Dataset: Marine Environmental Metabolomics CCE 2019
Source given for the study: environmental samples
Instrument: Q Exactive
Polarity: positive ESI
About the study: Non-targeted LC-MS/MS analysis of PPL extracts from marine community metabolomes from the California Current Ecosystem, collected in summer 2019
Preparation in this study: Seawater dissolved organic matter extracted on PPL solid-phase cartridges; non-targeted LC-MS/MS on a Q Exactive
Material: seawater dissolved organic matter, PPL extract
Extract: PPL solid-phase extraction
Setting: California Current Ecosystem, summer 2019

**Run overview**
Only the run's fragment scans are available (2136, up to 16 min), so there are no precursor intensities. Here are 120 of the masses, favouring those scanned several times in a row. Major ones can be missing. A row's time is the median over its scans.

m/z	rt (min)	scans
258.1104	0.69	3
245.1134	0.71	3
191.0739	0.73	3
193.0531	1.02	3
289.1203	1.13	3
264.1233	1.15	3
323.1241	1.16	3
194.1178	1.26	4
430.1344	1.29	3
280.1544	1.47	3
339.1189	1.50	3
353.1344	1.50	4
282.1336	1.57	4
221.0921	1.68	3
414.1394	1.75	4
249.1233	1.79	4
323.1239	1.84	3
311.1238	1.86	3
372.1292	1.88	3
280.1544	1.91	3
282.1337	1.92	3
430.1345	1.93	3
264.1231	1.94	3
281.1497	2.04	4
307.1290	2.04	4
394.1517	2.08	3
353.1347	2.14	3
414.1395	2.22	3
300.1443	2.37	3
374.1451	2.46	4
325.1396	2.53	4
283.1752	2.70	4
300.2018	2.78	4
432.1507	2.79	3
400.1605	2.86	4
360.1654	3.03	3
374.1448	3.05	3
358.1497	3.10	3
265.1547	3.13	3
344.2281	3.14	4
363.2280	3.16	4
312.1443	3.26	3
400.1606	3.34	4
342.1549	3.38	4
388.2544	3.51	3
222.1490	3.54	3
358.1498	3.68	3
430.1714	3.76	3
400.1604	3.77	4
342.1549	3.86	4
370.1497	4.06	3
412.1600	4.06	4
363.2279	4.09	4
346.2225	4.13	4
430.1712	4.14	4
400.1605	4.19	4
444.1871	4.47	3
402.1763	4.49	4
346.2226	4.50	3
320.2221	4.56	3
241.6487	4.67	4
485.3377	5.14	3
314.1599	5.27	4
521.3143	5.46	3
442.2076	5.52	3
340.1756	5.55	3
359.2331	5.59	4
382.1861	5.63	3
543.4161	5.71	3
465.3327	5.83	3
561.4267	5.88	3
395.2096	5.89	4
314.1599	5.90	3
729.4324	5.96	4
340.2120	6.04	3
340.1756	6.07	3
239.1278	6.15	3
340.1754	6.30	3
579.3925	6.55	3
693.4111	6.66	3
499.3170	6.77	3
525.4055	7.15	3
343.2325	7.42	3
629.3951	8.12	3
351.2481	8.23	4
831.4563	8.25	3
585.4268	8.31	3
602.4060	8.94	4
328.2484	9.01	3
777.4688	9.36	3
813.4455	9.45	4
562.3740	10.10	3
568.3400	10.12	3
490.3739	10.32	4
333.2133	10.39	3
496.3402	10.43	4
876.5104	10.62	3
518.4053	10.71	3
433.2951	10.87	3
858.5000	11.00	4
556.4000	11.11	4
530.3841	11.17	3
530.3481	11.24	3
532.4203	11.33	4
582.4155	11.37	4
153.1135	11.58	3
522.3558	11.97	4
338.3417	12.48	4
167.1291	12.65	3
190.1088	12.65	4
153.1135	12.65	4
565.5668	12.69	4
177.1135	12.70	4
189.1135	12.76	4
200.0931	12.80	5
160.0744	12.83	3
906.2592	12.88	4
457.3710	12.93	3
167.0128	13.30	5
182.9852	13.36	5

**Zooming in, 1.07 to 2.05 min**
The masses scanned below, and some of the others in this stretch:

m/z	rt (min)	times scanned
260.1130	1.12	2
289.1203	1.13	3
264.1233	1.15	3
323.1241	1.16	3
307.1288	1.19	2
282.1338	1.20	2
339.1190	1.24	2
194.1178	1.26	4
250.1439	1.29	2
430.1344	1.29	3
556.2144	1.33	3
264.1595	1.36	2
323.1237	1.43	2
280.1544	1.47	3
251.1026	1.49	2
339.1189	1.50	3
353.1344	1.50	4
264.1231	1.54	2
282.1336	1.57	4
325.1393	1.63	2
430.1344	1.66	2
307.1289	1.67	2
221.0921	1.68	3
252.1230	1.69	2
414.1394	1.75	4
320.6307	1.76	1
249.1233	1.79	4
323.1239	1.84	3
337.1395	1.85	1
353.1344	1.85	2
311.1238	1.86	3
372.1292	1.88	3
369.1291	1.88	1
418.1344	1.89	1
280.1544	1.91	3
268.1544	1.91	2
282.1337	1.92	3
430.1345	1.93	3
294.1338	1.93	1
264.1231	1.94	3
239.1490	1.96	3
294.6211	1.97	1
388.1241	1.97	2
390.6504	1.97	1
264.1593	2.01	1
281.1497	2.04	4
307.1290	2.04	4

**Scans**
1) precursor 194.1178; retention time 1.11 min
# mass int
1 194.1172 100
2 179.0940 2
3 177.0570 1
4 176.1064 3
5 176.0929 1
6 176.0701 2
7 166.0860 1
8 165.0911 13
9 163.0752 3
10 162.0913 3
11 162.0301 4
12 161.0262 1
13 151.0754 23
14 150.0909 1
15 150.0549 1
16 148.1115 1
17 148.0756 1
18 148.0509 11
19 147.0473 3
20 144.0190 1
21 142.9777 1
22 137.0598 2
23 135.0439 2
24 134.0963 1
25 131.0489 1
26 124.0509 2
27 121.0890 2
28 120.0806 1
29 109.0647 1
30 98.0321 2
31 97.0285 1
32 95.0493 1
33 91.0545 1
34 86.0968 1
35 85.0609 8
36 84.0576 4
Likely formula C11H15NO2 ([M+H]+, ion C11H16NO2+).
Assigned peaks: m/z 95.0493 C6H7O+ (C5H9NO lost) | m/z 109.0647 C7H9O+ (C4H7NO lost) | m/z 121.0890 C8H11N+• | m/z 131.0489 C9H7O+ | m/z 134.0963 C9H12N+ (C2H4O2 lost) | m/z 135.0439 C8H7O2+ (C3H9N lost) | m/z 137.0598 C8H9O2+ (C3H7N lost) | m/z 148.0756 C9H10NO+ (C2H6O lost) | m/z 151.0754 C9H11O2+ (C2H5N lost) | m/z 162.0913 C10H12NO+ (CH4O lost) | m/z 163.0752 C10H11O2+ (CH5N lost) | m/z 165.0911 C10H13O2+ (CH3N lost) | m/z 166.0860 C9H12NO2+ (C2H4 lost) | m/z 194.1172 C11H16NO2+ (precursor)
Structure candidates for C11H15NO2 [M+H]+, most likely first: 7-methoxy-2-methyl-3,4-dihydro-1H-isoquinolin-6-ol, COc1cc2c(cc1O)CCN(C)C2: 0.21 | Corypalline, COc1cc2c(cc1O)CN(C)CC2: 0.15 | 5-methoxy-2-methyl-3,4-dihydro-1H-isoquinolin-7-ol, COc1cc(O)cc2c1CCN(C)C2: 0.06 | n-methylsalsolinol, CC1c2cc(O)c(O)cc2CCN1C: 0.04 | not listed: 0.54

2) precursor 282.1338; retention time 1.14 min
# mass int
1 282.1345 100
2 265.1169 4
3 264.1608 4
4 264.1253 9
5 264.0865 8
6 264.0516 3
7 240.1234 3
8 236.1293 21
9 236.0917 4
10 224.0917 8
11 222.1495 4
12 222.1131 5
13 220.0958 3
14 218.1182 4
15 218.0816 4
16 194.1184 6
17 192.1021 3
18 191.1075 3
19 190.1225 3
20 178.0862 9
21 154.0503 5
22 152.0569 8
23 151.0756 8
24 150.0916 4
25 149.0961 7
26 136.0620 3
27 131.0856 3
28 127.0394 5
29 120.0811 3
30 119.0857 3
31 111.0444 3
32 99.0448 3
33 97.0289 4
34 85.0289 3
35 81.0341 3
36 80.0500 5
Likely formula C14H19NO5 ([M+H]+, ion C14H20NO5+).
Assigned peaks: m/z 80.0500 C5H6N+ | m/z 81.0341 C5H5O+ | m/z 85.0289 C4H5O2+ | m/z 97.0289 C5H5O2+ | m/z 99.0448 C5H7O2+ | m/z 111.0444 C6H7O2+ | m/z 119.0857 C9H11+ | m/z 120.0811 C8H10N+ | m/z 127.0394 C6H7O3+ | m/z 131.0856 C10H11+ | m/z 149.0961 C10H13O+ | m/z 150.0916 C9H12NO+ | m/z 151.0756 C9H11O2+ | m/z 154.0503 C7H8NO3+ | m/z 178.0862 C10H12NO2+ | m/z 190.1225 C12H16NO+ (C2H4O4 lost) | m/z 191.1075 C12H15O2+ (C2H5NO3 lost) | m/z 192.1021 C11H14NO2+ (C3H6O3 lost) | m/z 194.1184 C11H16NO2+ (C3H4O3 lost) | m/z 218.0816 C12H12NO3+ | m/z 218.1182 C13H16NO2+ (CH2O2 + H2O lost) | m/z 222.1131 C12H16NO3+ (C2H4O2 lost) | m/z 224.0917 C11H14NO4+ (C3H6O lost) | m/z 236.0917 C12H14NO4+ (C2H6O lost) | m/z 236.1293 C13H18NO3+ (CH2O2 lost) | m/z 240.1234 C12H18NO4+ (C2H2O lost) | m/z 282.1345 C14H20NO5+ (precursor)

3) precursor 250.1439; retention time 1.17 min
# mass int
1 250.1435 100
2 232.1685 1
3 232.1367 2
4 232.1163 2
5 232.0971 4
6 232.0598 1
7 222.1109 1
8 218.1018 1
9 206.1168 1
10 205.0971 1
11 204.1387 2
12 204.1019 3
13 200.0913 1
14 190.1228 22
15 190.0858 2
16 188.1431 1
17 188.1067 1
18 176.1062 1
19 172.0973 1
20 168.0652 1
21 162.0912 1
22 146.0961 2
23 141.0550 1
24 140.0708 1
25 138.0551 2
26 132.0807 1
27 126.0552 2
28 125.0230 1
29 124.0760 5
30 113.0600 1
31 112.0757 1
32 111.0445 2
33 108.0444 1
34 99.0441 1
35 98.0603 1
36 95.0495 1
The ion is C14H20NO3+.
Assigned peaks: m/z 98.0603 C5H8NO+ | m/z 111.0445 C6H7O2+ | m/z 124.0760 C7H10NO+ | m/z 126.0552 C6H8NO2+ | m/z 138.0551 C7H8NO2+ | m/z 140.0708 C7H10NO2+ | m/z 141.0550 C7H9O3+ | m/z 146.0961 C10H12N+ | m/z 188.1067 C12H14NO+ (C2H6O2 lost) | m/z 190.1228 C12H16NO+ (C2H4O2 lost) | m/z 204.1019 C12H14NO2+ (C2H6O lost) | m/z 204.1387 C13H18NO+ (CH2O2 lost) | m/z 250.1435 C14H20NO3+ (precursor)

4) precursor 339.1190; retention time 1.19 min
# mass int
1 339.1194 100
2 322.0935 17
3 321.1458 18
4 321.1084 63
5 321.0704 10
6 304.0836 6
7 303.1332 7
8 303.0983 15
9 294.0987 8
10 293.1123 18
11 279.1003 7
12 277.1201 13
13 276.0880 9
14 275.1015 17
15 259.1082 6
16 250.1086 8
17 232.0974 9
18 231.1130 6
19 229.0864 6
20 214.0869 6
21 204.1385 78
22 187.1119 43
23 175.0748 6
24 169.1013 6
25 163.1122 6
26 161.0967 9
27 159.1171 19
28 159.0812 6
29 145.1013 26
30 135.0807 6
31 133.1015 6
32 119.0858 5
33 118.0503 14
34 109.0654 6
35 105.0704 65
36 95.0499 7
Likely formula C15H18N2O7 ([M+H]+, ion C15H19N2O7+).
Assigned peaks: m/z 95.0499 C6H7O+ | m/z 105.0704 C8H9+ | m/z 109.0654 C7H9O+ | m/z 118.0503 C4H8NO3+ | m/z 119.0858 C9H11+ | m/z 135.0807 C9H11O+ | m/z 159.0812 C11H11O+ | m/z 159.1171 C12H15+ | m/z 161.0967 C11H13O+ | m/z 163.1122 C11H15O+ | m/z 169.1013 C13H13+ | m/z 187.1119 C13H15O+ | m/z 204.1385 C13H18NO+ | m/z 214.0869 C13H12NO2+ | m/z 229.0864 C14H13O3+ | m/z 231.1130 C13H15N2O2+ | m/z 232.0974 C13H14NO3+ | m/z 250.1086 C13H16NO4+ (C2H3NO3 lost) | m/z 259.1082 C14H15N2O3+ (CH4O4 lost) | m/z 275.1015 C11H17NO7+• | m/z 276.0880 C14H14NO5+ (CH5NO2 lost) | m/z 277.1201 C14H17N2O4+ (CH2O3 lost) | m/z 294.0987 C14H16NO6+ (CH3NO lost) | m/z 303.0983 C15H15N2O5+ (2 H2O lost) | m/z 304.0836 C15H14NO6+ (H2O + NH3 lost) | m/z 321.1084 C15H17N2O6+ (H2O lost) | m/z 322.0935 C15H16NO7+ (NH3 lost) | m/z 339.1194 C15H19N2O7+ (precursor)

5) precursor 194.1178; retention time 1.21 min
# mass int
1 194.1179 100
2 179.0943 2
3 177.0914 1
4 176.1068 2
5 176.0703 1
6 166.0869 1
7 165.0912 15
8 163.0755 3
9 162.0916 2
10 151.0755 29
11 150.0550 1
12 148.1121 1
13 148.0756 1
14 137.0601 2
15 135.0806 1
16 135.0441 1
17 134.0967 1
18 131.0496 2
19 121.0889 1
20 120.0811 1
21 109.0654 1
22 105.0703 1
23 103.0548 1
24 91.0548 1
The ion is C11H16NO2+.
Assigned peaks: m/z 109.0654 C7H9O+ (C4H7NO lost) | m/z 131.0496 C9H7O+ | m/z 134.0967 C9H12N+ (C2H4O2 lost) | m/z 135.0441 C8H7O2+ (C3H9N lost) | m/z 137.0601 C8H9O2+ (C3H7N lost) | m/z 151.0755 C9H11O2+ (C2H5N lost) | m/z 162.0916 C10H12NO+ (CH4O lost) | m/z 163.0755 C10H11O2+ (CH5N lost) | m/z 165.0912 C10H13O2+ (CH3N lost) | m/z 176.1068 C11H14NO+ (H2O lost) | m/z 194.1179 C11H16NO2+ (precursor)

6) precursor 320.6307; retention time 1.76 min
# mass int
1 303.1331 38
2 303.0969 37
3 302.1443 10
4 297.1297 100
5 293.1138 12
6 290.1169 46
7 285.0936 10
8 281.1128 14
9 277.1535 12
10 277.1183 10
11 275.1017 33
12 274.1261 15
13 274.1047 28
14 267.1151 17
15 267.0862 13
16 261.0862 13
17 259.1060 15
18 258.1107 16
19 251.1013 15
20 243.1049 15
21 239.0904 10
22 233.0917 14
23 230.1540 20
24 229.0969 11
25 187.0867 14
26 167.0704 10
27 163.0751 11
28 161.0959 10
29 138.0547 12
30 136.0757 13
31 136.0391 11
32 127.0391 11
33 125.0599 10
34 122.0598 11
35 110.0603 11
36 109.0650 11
Low-mass fragments fit 110.0603 C6H8NO+, 109.0650 C7H9O+.

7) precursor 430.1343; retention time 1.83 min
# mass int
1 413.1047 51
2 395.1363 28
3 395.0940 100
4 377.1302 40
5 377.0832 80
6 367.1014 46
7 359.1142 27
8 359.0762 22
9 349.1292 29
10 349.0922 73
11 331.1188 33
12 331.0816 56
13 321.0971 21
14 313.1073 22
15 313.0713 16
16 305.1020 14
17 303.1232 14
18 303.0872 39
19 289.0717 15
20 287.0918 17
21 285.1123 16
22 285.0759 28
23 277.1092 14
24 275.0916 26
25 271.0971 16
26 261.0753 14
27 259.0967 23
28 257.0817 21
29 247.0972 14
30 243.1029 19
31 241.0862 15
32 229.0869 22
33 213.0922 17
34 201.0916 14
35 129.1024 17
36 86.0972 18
Likely formula C18H20O11 ([M+NH4]+, ion C18H24NO11+).

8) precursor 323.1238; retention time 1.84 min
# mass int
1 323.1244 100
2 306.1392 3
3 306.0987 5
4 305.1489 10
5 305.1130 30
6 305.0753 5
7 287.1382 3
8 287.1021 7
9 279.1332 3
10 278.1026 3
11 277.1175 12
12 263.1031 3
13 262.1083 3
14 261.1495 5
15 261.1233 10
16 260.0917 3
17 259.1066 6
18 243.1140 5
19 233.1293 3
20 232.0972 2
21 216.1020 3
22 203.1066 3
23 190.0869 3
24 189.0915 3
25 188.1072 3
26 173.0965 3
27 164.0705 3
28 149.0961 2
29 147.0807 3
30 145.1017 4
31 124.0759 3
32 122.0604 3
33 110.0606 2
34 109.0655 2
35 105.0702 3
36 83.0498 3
The ion is C15H19N2O6+.

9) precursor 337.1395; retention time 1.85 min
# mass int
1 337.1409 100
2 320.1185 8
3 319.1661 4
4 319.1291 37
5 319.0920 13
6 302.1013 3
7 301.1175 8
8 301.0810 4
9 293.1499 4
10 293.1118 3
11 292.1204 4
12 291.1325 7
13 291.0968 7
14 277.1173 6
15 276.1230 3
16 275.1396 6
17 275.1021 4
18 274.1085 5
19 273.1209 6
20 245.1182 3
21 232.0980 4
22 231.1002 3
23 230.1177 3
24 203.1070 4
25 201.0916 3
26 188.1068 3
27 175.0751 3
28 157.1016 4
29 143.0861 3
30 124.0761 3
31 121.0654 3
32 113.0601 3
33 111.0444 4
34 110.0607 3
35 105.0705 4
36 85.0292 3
Best ion formula, uncertain: C16H21N2O6+.
Assigned peaks: m/z 85.0292 C4H5O2+ | m/z 105.0705 C8H9+ | m/z 110.0607 C6H8NO+ | m/z 111.0444 C6H7O2+ | m/z 113.0601 C6H9O2+ | m/z 121.0654 C8H9O+ | m/z 124.0761 C7H10NO+ | m/z 143.0861 C11H11+ | m/z 157.1016 C12H13+ | m/z 175.0751 C11H11O2+ | m/z 188.1068 C12H14NO+ | m/z 201.0916 C13H13O2+ | m/z 203.1070 C13H15O2+ | m/z 230.1177 C14H16NO2+ | m/z 232.0980 C13H14NO3+ | m/z 245.1182 C15H17O3+ (CH4N2O3 lost) | m/z 273.1209 C12H19NO6+• | m/z 274.1085 C15H16NO4+ (CH5NO2 lost) | m/z 275.1396 C15H19N2O3+ (CH2O3 lost) | m/z 293.1499 C15H21N2O4+ (CO2 lost) | m/z 319.1291 C16H19N2O5+ (H2O lost) | m/z 337.1409 C16H21N2O6+ (precursor)

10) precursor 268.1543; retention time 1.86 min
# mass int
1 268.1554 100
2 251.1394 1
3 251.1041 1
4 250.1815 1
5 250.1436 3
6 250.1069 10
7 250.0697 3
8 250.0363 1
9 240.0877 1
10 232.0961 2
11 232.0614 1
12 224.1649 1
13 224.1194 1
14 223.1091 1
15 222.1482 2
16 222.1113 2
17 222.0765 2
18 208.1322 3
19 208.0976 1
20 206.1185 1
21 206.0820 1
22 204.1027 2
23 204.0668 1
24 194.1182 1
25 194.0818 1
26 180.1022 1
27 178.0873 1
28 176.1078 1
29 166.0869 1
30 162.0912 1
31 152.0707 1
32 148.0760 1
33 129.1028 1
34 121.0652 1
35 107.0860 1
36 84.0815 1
The ion is C14H22NO4+.

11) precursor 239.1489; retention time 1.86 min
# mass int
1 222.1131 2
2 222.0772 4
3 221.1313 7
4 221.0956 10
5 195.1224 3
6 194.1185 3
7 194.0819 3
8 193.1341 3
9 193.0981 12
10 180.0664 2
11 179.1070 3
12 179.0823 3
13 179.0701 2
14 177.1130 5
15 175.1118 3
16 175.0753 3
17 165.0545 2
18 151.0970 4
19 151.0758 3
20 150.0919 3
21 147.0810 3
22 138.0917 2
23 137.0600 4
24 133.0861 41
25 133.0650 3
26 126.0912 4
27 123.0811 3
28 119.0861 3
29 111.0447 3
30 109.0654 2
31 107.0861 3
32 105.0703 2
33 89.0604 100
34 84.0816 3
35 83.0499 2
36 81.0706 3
Tentative formulas, best first: C10H23O6+ 0.77. If right, neutral C10H22O6, [M+H]+. If C10H23O6+: fragments: 177.1130 C8H17O4+, 151.0970 C6H15O4+, 89.0604 C4H9O2+. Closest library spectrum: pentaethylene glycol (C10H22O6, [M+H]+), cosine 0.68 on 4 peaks; too weak to name it.

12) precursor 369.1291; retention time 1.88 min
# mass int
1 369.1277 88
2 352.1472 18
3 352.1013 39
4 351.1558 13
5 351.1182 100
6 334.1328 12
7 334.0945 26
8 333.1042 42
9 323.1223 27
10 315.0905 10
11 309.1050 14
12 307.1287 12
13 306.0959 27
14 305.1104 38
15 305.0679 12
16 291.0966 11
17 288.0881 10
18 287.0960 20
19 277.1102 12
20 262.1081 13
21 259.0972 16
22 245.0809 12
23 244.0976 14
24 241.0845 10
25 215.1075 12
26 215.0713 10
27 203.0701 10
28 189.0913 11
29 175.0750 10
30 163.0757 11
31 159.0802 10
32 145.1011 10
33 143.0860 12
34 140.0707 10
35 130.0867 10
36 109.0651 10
Low-mass fragments fit 143.0860 C11H11+, 140.0707 C7H10NO2+, 130.0867 C6H12NO2+, 109.0651 C7H9O+.

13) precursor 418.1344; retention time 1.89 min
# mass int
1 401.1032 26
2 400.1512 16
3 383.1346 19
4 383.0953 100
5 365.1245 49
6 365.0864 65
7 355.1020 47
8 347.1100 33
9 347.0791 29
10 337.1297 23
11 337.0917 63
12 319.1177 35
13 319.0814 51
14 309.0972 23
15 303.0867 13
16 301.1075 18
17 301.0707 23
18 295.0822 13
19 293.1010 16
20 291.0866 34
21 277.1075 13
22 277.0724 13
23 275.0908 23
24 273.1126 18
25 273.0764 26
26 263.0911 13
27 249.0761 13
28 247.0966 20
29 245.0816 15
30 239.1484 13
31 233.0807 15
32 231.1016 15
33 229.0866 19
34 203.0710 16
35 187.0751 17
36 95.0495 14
Best ion formula, uncertain: C17H24NO11+.

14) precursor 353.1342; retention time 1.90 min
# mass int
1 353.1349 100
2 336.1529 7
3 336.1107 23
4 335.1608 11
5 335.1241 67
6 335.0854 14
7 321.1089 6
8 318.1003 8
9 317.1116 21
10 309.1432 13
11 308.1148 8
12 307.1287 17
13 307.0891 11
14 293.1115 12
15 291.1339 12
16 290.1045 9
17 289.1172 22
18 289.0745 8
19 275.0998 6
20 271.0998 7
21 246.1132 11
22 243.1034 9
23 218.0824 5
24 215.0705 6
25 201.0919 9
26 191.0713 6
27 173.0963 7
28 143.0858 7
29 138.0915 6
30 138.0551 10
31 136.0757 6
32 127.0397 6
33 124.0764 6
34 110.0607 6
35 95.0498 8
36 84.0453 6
Best ion formula, uncertain: C16H21N2O7+.

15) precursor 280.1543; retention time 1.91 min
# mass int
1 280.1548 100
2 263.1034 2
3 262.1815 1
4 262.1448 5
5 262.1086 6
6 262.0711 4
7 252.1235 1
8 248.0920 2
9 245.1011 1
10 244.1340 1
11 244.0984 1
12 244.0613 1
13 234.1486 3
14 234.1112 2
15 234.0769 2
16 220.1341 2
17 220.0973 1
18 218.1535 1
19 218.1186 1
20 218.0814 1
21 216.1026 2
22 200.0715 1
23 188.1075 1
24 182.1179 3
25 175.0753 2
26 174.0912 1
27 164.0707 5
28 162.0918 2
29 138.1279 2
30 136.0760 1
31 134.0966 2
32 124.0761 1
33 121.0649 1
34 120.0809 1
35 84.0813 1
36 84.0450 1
The ion is C15H22NO4+.
Assigned peaks: m/z 84.0450 C4H6NO+ | m/z 84.0813 C5H10N+ | m/z 120.0809 C8H10N+ | m/z 121.0649 C8H9O+ | m/z 124.0761 C7H10NO+ | m/z 134.0966 C9H12N+ | m/z 136.0760 C8H10NO+ | m/z 138.1279 C9H16N+ | m/z 162.0918 C10H12NO+ | m/z 164.0707 C9H10NO2+ | m/z 174.0912 C11H12NO+ | m/z 175.0753 C11H11O2+ | m/z 182.1179 C10H16NO2+ (C5H6O2 lost) | m/z 188.1075 C12H14NO+ (C3H8O3 lost) | m/z 200.0715 C12H10NO2+ | m/z 216.1026 C13H14NO2+ | m/z 218.0814 C12H12NO3+ | m/z 218.1186 C13H16NO2+ (C2H6O2 lost) | m/z 220.0973 C12H14NO3+ (C3H8O lost) | m/z 220.1341 C13H18NO2+ (C2H4O2 lost) | m/z 244.1340 C15H18NO2+ (2 H2O lost) | m/z 252.1235 C13H18NO4+ (C2H4 lost) | m/z 262.1448 C15H20NO3+ (H2O lost) | m/z 280.1548 C15H22NO4+ (precursor)

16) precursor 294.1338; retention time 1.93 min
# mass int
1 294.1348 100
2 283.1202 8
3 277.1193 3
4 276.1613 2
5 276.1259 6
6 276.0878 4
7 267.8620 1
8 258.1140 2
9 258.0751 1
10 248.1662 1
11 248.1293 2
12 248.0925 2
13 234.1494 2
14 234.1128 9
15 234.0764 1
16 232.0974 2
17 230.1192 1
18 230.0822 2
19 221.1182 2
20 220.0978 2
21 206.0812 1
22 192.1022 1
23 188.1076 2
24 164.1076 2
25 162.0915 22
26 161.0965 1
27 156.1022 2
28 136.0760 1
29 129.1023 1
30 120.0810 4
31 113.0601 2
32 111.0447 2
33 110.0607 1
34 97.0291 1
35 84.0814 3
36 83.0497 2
Likely formula C15H19NO5 ([M+H]+, ion C15H20NO5+).
Assigned peaks: m/z 83.0497 C5H7O+ | m/z 84.0814 C5H10N+ | m/z 97.0291 C5H5O2+ | m/z 110.0607 C6H8NO+ | m/z 111.0447 C6H7O2+ | m/z 113.0601 C6H9O2+ | m/z 120.0810 C8H10N+ | m/z 136.0760 C8H10NO+ | m/z 156.1022 C8H14NO2+ | m/z 161.0965 C11H13O+ | m/z 162.0915 C10H12NO+ | m/z 164.1076 C10H14NO+ | m/z 188.1076 C12H14NO+ | m/z 192.1022 C11H14NO2+ | m/z 206.0812 C11H12NO3+ (C4H8O2 lost) | m/z 220.0978 C12H14NO3+ (C3H6O2 lost) | m/z 221.1182 C13H17O3+ (C2H3NO2 lost) | m/z 230.0822 C13H12NO3+ | m/z 230.1192 C14H16NO2+ (CH2O2 + H2O lost) | m/z 232.0974 C13H14NO3+ (C2H6O2 lost) | m/z 234.0764 C12H12NO4+ (C3H8O lost) | m/z 234.1128 C13H16NO3+ (C2H4O2 lost) | m/z 248.0925 C13H14NO4+ (C2H6O lost) | m/z 248.1293 C14H18NO3+ (CH2O2 lost) | m/z 258.1140 C15H16NO3+ (2 H2O lost) | m/z 294.1348 C15H20NO5+ (precursor)

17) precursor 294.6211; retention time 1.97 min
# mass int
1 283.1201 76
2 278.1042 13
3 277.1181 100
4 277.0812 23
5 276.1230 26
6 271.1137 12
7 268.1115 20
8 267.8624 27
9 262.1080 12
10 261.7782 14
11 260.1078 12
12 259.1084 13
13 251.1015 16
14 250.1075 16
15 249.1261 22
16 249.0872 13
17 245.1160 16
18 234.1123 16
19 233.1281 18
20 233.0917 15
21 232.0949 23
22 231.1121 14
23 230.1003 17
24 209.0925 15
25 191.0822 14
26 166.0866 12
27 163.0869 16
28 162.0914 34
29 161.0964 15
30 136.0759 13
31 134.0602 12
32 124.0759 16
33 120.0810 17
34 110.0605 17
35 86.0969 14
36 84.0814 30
Low-mass fragments fit 86.0969 C5H12N+, 84.0814 C5H10N+. Possible markers: 84.0814 (lysine or pipecolate immonium).

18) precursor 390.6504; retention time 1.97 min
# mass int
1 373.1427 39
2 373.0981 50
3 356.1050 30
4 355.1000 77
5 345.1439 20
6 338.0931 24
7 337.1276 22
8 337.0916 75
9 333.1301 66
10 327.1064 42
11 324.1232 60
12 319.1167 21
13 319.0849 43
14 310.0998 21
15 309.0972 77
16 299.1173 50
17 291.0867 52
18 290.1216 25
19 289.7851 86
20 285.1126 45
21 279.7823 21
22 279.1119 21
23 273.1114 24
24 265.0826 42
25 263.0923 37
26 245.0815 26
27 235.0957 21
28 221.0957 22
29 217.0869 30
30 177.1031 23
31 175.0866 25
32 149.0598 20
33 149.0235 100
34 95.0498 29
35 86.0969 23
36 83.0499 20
Low-mass fragments fit 149.0235 C8H5O3+, 95.0498 C6H7O+, 86.0969 C5H12N+, 83.0499 C5H7O+. Possible markers: 149.0235 (phthalate), 86.0969 (leucine or isoleucine immonium).

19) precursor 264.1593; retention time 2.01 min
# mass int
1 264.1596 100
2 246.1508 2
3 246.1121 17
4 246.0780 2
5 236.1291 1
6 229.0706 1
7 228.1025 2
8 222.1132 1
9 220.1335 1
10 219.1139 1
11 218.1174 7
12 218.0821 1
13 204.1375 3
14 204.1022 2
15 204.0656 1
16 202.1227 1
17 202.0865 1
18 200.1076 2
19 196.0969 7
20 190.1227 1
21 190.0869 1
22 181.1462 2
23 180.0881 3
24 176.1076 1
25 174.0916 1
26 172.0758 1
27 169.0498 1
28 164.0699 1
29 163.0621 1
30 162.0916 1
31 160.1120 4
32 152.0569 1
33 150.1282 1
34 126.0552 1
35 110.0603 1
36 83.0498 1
Best ion formula, uncertain: C15H22NO3+. This scan alone may not settle the call.

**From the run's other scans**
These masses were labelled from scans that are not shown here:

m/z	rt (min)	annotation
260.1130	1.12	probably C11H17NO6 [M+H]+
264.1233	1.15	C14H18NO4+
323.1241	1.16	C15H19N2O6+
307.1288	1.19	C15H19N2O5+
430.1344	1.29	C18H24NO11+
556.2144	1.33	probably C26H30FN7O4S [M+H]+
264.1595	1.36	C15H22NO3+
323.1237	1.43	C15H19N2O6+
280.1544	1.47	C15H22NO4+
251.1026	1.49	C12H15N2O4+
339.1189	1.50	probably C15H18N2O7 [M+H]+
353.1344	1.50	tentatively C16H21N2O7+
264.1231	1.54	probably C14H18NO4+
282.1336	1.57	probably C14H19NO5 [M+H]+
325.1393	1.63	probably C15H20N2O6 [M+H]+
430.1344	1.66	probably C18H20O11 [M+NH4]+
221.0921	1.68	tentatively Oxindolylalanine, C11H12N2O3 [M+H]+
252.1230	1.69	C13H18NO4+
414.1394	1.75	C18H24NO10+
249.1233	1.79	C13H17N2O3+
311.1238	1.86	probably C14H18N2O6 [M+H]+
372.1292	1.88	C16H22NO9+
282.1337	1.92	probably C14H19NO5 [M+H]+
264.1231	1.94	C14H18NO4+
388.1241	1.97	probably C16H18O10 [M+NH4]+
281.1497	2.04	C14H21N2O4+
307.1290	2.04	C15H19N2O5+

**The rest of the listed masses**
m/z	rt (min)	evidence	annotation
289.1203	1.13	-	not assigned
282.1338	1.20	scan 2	probably C14H19NO5 [M+H]+
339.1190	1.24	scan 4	probably C15H18N2O7 [M+H]+
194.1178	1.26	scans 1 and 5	probably C11H15NO2 [M+H]+
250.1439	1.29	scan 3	C14H20NO3+
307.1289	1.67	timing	probably [M+H-H2O]+ of the molecule that gives 325.1393 (C15H20N2O6)
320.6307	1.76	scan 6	not assigned
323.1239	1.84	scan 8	probably C15H19N2O6+
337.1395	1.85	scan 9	tentatively C16H21N2O6+
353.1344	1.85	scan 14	tentatively C16H21N2O7+
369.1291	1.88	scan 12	not assigned
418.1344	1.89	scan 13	tentatively C17H24NO11+
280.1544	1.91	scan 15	C15H22NO4+
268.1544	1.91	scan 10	probably C14H22NO4+
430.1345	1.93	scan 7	probably C18H20O11 [M+NH4]+
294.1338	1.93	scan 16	probably C15H19NO5 [M+H]+
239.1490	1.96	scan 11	not assigned
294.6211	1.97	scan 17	not assigned
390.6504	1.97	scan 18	not assigned
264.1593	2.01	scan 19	tentatively C15H22NO3+

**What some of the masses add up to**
- At 1.63 min, 2 masses probably come from one molecule, C15H20N2O6: 325.1393 [M+H]+ and 307.1289 [M+H-H2O]+.